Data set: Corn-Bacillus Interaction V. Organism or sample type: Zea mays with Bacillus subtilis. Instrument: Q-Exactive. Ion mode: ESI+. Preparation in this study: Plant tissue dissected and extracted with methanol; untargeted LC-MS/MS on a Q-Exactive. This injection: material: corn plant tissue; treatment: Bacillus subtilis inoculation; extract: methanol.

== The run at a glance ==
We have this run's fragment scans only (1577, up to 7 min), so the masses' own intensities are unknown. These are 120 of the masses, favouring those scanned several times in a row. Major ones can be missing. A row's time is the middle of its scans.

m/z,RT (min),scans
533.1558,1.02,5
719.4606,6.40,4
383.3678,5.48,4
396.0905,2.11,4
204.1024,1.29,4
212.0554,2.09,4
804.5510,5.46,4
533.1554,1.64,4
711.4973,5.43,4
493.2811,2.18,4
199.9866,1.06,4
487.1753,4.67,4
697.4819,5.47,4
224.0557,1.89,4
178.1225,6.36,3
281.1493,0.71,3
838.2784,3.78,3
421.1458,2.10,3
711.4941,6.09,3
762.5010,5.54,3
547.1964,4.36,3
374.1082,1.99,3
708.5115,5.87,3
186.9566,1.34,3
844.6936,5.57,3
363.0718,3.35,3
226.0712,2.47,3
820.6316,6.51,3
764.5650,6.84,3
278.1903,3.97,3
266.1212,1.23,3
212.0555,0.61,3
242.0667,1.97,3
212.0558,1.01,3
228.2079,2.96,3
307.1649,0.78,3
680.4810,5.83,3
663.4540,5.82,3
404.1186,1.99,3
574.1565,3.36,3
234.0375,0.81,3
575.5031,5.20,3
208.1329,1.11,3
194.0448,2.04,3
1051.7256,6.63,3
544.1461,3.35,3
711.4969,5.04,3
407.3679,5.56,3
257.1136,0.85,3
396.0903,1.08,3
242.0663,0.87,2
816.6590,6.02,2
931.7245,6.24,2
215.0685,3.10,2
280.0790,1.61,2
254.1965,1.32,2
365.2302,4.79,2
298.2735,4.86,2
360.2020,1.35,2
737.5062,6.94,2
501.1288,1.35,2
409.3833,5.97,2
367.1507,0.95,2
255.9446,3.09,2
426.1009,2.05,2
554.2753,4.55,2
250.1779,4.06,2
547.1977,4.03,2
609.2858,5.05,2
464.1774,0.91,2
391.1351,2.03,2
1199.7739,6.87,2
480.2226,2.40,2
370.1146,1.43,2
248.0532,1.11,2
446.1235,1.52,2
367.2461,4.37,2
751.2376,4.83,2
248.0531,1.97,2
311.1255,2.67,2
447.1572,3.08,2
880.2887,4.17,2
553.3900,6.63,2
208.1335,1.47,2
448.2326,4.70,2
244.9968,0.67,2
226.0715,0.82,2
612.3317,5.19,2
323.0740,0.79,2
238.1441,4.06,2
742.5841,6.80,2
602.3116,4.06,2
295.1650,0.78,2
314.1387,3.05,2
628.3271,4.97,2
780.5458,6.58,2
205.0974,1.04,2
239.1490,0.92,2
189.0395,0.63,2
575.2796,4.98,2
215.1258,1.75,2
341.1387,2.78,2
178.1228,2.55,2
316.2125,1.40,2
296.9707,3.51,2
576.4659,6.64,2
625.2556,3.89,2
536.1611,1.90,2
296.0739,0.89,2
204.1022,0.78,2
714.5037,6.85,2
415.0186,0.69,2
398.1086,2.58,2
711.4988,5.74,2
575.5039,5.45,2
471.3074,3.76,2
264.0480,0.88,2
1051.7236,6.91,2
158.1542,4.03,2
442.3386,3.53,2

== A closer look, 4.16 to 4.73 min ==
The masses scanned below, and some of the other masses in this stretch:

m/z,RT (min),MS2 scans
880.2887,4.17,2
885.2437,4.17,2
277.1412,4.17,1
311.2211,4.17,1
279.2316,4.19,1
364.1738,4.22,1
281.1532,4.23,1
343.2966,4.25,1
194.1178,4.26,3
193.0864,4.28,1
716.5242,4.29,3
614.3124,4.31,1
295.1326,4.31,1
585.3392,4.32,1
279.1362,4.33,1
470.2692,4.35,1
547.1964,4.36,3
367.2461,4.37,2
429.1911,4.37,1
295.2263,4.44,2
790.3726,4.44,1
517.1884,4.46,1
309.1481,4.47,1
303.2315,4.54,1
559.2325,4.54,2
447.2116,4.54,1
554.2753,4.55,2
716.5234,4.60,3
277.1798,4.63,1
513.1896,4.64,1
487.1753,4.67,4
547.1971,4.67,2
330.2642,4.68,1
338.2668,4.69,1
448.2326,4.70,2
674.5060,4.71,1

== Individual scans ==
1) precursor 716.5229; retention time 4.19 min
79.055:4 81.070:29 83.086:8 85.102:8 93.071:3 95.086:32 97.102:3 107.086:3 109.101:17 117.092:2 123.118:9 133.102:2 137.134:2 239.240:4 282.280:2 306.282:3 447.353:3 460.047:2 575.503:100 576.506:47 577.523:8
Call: Fragments are those of a phosphatidylethanolamine. Mass fits PE 34:2, C39H74NO8P, as [M+H]+. Only the total of carbons and double bonds is known.
Assigned peaks: 79.055 C6H7+; 81.070 C6H9+; 83.086 C6H11+; 85.102 C6H13+; 95.086 C7H11+; 109.101 C8H13+; 575.503 C37H67O4+

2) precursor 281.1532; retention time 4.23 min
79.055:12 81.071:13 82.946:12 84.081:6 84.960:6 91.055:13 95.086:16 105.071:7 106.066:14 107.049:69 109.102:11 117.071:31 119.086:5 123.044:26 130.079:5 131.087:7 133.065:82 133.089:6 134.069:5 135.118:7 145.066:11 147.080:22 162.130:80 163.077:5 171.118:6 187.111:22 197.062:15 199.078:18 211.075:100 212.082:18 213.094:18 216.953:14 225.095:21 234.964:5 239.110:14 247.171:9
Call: Low-mass fragments fit 123.044 C7H7O2+, 107.049 C7H7O+, 105.071 C8H9+, 84.081 C5H10N+, 79.055 C6H7+.

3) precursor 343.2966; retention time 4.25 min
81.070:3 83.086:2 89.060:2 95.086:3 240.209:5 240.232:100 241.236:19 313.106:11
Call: Composition C19H39N2O3+; not identified further. Class: Carboxylic acids and derivatives.
Assigned peaks: 240.232 C15H30NO+

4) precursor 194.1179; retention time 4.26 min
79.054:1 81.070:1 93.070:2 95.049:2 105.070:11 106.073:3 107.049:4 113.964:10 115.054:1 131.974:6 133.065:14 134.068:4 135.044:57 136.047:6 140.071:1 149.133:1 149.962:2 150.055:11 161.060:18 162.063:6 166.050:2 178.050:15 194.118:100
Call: Composition C11H16NO2+; not identified further.
Chance of each structure for C11H15NO2 [M+H]+: 3,4-Methylenedioxy-N-methylamphetamine (MDMA), CNC(C)Cc1ccc2c(c1)OCO2 0.09; 1,3-Benzodioxolylbutanamine, CCC(N)Cc1ccc2c(c1)OCO2 0.07; CCC(NC)c1ccc2c(c1)OCO2 0.04; not listed 0.80
Assigned peaks: 105.070 C8H9+ loss of C3H7NO2; 107.049 C7H7O+ loss of C4H9NO; 133.065 C9H9O+ loss of C2H7NO; 135.044 C8H7O2+ loss of C3H9N; 150.055 C8H8NO2+ loss of C3H8; 194.118 precursor

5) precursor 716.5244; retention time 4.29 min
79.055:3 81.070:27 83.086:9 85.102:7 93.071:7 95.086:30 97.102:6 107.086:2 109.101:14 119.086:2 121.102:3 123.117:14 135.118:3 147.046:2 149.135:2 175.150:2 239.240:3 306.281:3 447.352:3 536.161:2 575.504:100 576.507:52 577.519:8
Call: [M+H]+ of PE 34:2, C39H74NO8P (rule-based lipid annotation).
Assigned peaks: 81.070 C6H9+; 83.086 C6H11+; 85.102 C6H13+; 93.071 C7H9+; 95.086 C7H11+; 97.102 C7H13+; 109.101 C8H13+; 123.117 C9H15+; 575.504 C37H67O4+; 577.519 C37H69O4+

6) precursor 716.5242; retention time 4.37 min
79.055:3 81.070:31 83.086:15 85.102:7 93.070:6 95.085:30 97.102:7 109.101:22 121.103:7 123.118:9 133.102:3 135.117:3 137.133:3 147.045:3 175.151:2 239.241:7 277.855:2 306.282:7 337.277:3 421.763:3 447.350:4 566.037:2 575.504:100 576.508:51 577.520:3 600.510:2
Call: PE 34:2, C39H74NO8P, [M+H]+; phosphatidylethanolamine by its class-specific fragments.
Assigned peaks: 81.070 C6H9+; 83.086 C6H11+; 85.102 C6H13+; 93.070 C7H9+; 95.085 C7H11+; 97.102 C7H13+; 109.101 C8H13+; 575.504 C37H67O4+

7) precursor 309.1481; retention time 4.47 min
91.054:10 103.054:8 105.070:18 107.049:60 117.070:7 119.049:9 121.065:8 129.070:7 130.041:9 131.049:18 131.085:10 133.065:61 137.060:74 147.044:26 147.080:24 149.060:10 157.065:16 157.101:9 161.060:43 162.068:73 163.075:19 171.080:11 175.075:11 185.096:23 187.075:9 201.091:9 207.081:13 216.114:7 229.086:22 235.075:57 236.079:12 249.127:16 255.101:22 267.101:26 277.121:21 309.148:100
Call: Composition C20H21O3+; not identified further.
Assigned peaks: 91.054 C7H7+; 103.054 C8H7+; 105.070 C8H9+; 107.049 C7H7O+; 117.070 C9H9+; 119.049 C8H7O+; 121.065 C8H9O+; 129.070 C10H9+; 130.041 C9H6O+•; 131.049 C9H7O+; 131.085 C10H11+; 133.065 C9H9O+; 137.060 C8H9O2+; 147.044 C9H7O2+; 147.080 C10H11O+; 149.060 C9H9O2+; 157.065 C11H9O+; 157.101 C12H13+; 161.060 C10H9O2+; 162.068 C10H10O2+•; 163.075 C10H11O2+; 171.080 C12H11O+; 175.075 C11H11O2+; 185.096 C13H13O+; 187.075 C12H11O2+; 201.091 C13H13O2+; 207.081 C15H11O+; 229.086 C14H13O3+ loss of C6H8; 235.075 C16H11O2+ loss of C4H10O; 249.127 C18H17O+ loss of C2H4O2; 255.101 C16H15O3+ loss of C4H6; 267.101 C17H15O3+ loss of C3H6; 277.121 C19H17O2+ loss of CH4O; 309.148 precursor

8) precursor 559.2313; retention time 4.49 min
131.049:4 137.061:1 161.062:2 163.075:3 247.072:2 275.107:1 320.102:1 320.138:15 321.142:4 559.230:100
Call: Ion formula probably C31H36NaO8+. This scan alone may not settle the call.
Assigned peaks: 131.049 C9H7O+; 163.075 C10H11O2+; 247.072 C15H12NaO2+; 275.107 C19H15O2+; 320.138 C19H21NaO3+•; 559.230 precursor

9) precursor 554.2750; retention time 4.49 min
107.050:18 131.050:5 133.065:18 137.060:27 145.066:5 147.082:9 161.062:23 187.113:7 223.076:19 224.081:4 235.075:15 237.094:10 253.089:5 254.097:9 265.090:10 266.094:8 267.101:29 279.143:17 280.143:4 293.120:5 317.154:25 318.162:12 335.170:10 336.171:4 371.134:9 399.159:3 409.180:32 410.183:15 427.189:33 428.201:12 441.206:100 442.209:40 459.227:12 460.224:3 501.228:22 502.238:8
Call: Likely formula C31H36O8 ([M+NH4]+, ion C31H40NO8+).
Assigned peaks: 133.065 C9H9O+; 137.060 C8H9O2+; 223.076 C15H11O2+; 235.075 C16H11O2+; 254.097 C19H12N+; 267.101 C17H15O3+; 279.143 C12H23O7+; 317.154 C22H21O2+; 318.162 C22H22O2+•; 335.170 C15H27O8+; 409.180 C28H25O3+; 427.189 C28H27O4+; 441.206 C29H29O4+; 459.227 C25H33NO7+•; 501.228 C31H33O6+ loss of 2 H2O + NH3

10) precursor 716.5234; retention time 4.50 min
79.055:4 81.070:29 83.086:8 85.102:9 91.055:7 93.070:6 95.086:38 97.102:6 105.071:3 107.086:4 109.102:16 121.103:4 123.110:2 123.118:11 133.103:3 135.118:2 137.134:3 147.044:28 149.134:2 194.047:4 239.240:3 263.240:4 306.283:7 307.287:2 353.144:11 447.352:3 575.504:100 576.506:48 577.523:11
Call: PE 34:2, C39H74NO8P, [M+H]+; phosphatidylethanolamine by its class-specific fragments.
Assigned peaks: 81.070 C6H9+; 83.086 C6H11+; 85.102 C6H13+; 91.055 C7H7+; 93.070 C7H9+; 95.086 C7H11+; 97.102 C7H13+; 147.044 C9H7O2+; 575.504 C37H67O4+

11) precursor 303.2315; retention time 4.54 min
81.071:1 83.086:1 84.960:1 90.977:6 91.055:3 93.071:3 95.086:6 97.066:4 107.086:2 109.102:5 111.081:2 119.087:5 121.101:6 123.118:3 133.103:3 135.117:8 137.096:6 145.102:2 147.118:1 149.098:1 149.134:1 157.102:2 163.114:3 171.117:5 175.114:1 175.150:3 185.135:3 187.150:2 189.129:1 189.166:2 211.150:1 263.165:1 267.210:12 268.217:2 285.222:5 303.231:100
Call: Composition C20H31O2+; not identified further.
Assigned peaks: 81.071 C6H9+; 83.086 C6H11+; 91.055 C7H7+; 93.071 C7H9+; 95.086 C7H11+; 97.066 C6H9O+; 107.086 C8H11+; 111.081 C7H11O+; 119.087 C9H11+; 121.101 C9H13+; 135.117 C10H15+; 137.096 C9H13O+; 145.102 C11H13+; 147.118 C11H15+; 157.102 C12H13+; 171.117 C13H15+; 267.210 C20H27+ loss of 2 H2O; 268.217 C20H28+•; 285.222 C20H29O+ loss of H2O; 303.231 precursor

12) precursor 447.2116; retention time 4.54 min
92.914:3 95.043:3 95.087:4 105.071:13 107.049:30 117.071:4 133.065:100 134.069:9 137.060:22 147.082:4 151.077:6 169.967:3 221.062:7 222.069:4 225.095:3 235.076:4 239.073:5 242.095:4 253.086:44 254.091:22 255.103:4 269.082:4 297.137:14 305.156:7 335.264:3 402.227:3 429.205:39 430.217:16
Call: Low-mass fragments fit 137.060 C8H9O2+, 107.049 C7H7O+.

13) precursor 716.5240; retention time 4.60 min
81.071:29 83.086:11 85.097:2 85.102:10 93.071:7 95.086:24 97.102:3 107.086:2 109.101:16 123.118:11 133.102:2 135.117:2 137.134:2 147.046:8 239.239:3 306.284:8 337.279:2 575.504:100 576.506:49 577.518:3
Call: Lipid: PE 34:2 (C39H74NO8P, [M+H]+). Only the total of carbons and double bonds is known.
Assigned peaks: 81.071 C6H9+; 83.086 C6H11+; 85.102 C6H13+; 93.071 C7H9+; 95.086 C7H11+; 109.101 C8H13+; 575.504 C37H67O4+

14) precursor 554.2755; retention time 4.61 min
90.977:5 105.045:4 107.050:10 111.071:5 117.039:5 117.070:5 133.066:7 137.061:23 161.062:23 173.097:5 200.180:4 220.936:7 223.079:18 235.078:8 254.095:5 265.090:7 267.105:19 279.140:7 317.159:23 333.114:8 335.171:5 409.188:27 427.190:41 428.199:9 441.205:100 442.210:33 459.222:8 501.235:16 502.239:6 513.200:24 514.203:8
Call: Likely formula C31H36O8 ([M+NH4]+, ion C31H40NO8+).
Assigned peaks: 107.050 C7H7O+; 117.070 C9H9+; 173.097 C12H13O+; 254.095 C19H12N+; 267.105 C20H13N+•; 317.159 C15H25O7+; 335.171 C15H27O8+; 409.188 C21H29O8+; 427.190 C28H27O4+; 441.205 C29H29O4+; 501.235 C27H35NO8+•

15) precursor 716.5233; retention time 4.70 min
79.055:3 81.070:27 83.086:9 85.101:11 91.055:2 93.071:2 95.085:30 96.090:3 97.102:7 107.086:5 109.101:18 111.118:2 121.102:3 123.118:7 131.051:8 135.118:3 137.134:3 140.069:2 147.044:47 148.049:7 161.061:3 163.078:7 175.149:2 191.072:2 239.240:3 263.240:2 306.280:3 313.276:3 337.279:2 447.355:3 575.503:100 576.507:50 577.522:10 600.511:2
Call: Lipid: PE 34:2 (C39H74NO8P, [M+H]+). Sum composition; the individual chains are not resolved.
Assigned peaks: 81.070 C6H9+; 83.086 C6H11+; 85.101 C6H13+; 95.085 C7H11+; 97.102 C7H13+; 107.086 C8H11+; 109.101 C8H13+; 147.044 C9H7O2+; 575.503 C37H67O4+; 577.522 C37H69O4+

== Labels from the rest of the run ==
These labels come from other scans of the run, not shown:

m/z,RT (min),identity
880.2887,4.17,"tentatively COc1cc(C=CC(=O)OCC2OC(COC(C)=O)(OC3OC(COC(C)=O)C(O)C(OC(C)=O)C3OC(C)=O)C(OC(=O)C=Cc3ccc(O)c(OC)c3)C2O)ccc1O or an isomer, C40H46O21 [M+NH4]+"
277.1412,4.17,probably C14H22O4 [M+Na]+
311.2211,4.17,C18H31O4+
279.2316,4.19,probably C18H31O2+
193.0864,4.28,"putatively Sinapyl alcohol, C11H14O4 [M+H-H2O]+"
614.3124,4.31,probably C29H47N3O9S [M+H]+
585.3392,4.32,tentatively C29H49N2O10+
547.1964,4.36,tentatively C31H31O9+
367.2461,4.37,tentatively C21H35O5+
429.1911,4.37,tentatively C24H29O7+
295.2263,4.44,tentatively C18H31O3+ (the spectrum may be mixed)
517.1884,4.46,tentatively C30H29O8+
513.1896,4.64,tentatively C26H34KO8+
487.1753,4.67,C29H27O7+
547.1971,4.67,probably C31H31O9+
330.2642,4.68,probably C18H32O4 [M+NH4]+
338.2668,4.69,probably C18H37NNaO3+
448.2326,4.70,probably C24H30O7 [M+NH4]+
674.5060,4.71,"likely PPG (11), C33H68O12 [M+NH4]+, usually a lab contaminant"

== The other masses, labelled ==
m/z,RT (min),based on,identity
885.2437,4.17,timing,probably [M+Na]+ of the molecule that gives 880.2887 (C40H46O21)
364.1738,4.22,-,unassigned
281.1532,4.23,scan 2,unassigned
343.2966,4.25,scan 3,C19H39N2O3+
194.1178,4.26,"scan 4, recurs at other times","C11H16NO2+ (perhaps background, or a peak's tail)"
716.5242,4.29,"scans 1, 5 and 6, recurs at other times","PE 34:2, C39H74NO8P [M+H]+ (perhaps background, or a peak's tail)"
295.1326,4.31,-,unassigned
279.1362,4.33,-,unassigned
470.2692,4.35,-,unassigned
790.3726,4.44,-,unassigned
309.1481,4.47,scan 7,C20H21O3+
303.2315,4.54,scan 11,C20H31O2+
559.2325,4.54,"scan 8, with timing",probably [M+Na]+ of the molecule that gives 554.2753 (C31H36O8)
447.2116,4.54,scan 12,unassigned
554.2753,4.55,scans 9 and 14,probably C31H36O8 [M+NH4]+
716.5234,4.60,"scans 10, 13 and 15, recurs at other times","PE 34:2, C39H74NO8P [M+H]+ (perhaps background, or a peak's tail)"
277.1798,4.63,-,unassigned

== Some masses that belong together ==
- At 4.17 min, 2 masses probably come from one molecule, tentatively COc1cc(C=CC(=O)OCC2OC(COC(C)=O)(OC3OC(COC(C)=O)C(O)C(OC(C)=O)C3OC(C)=O)C(OC(=O)C=Cc3ccc(O)c(OC)c3)C2O)ccc1O or an isomer (C40H46O21): 880.2887 [M+NH4]+ and 885.2437 [M+Na]+.
- At 4.55 min, 2 masses probably come from one molecule, C31H36O8: 554.2753 [M+NH4]+ and 559.2325 [M+Na]+.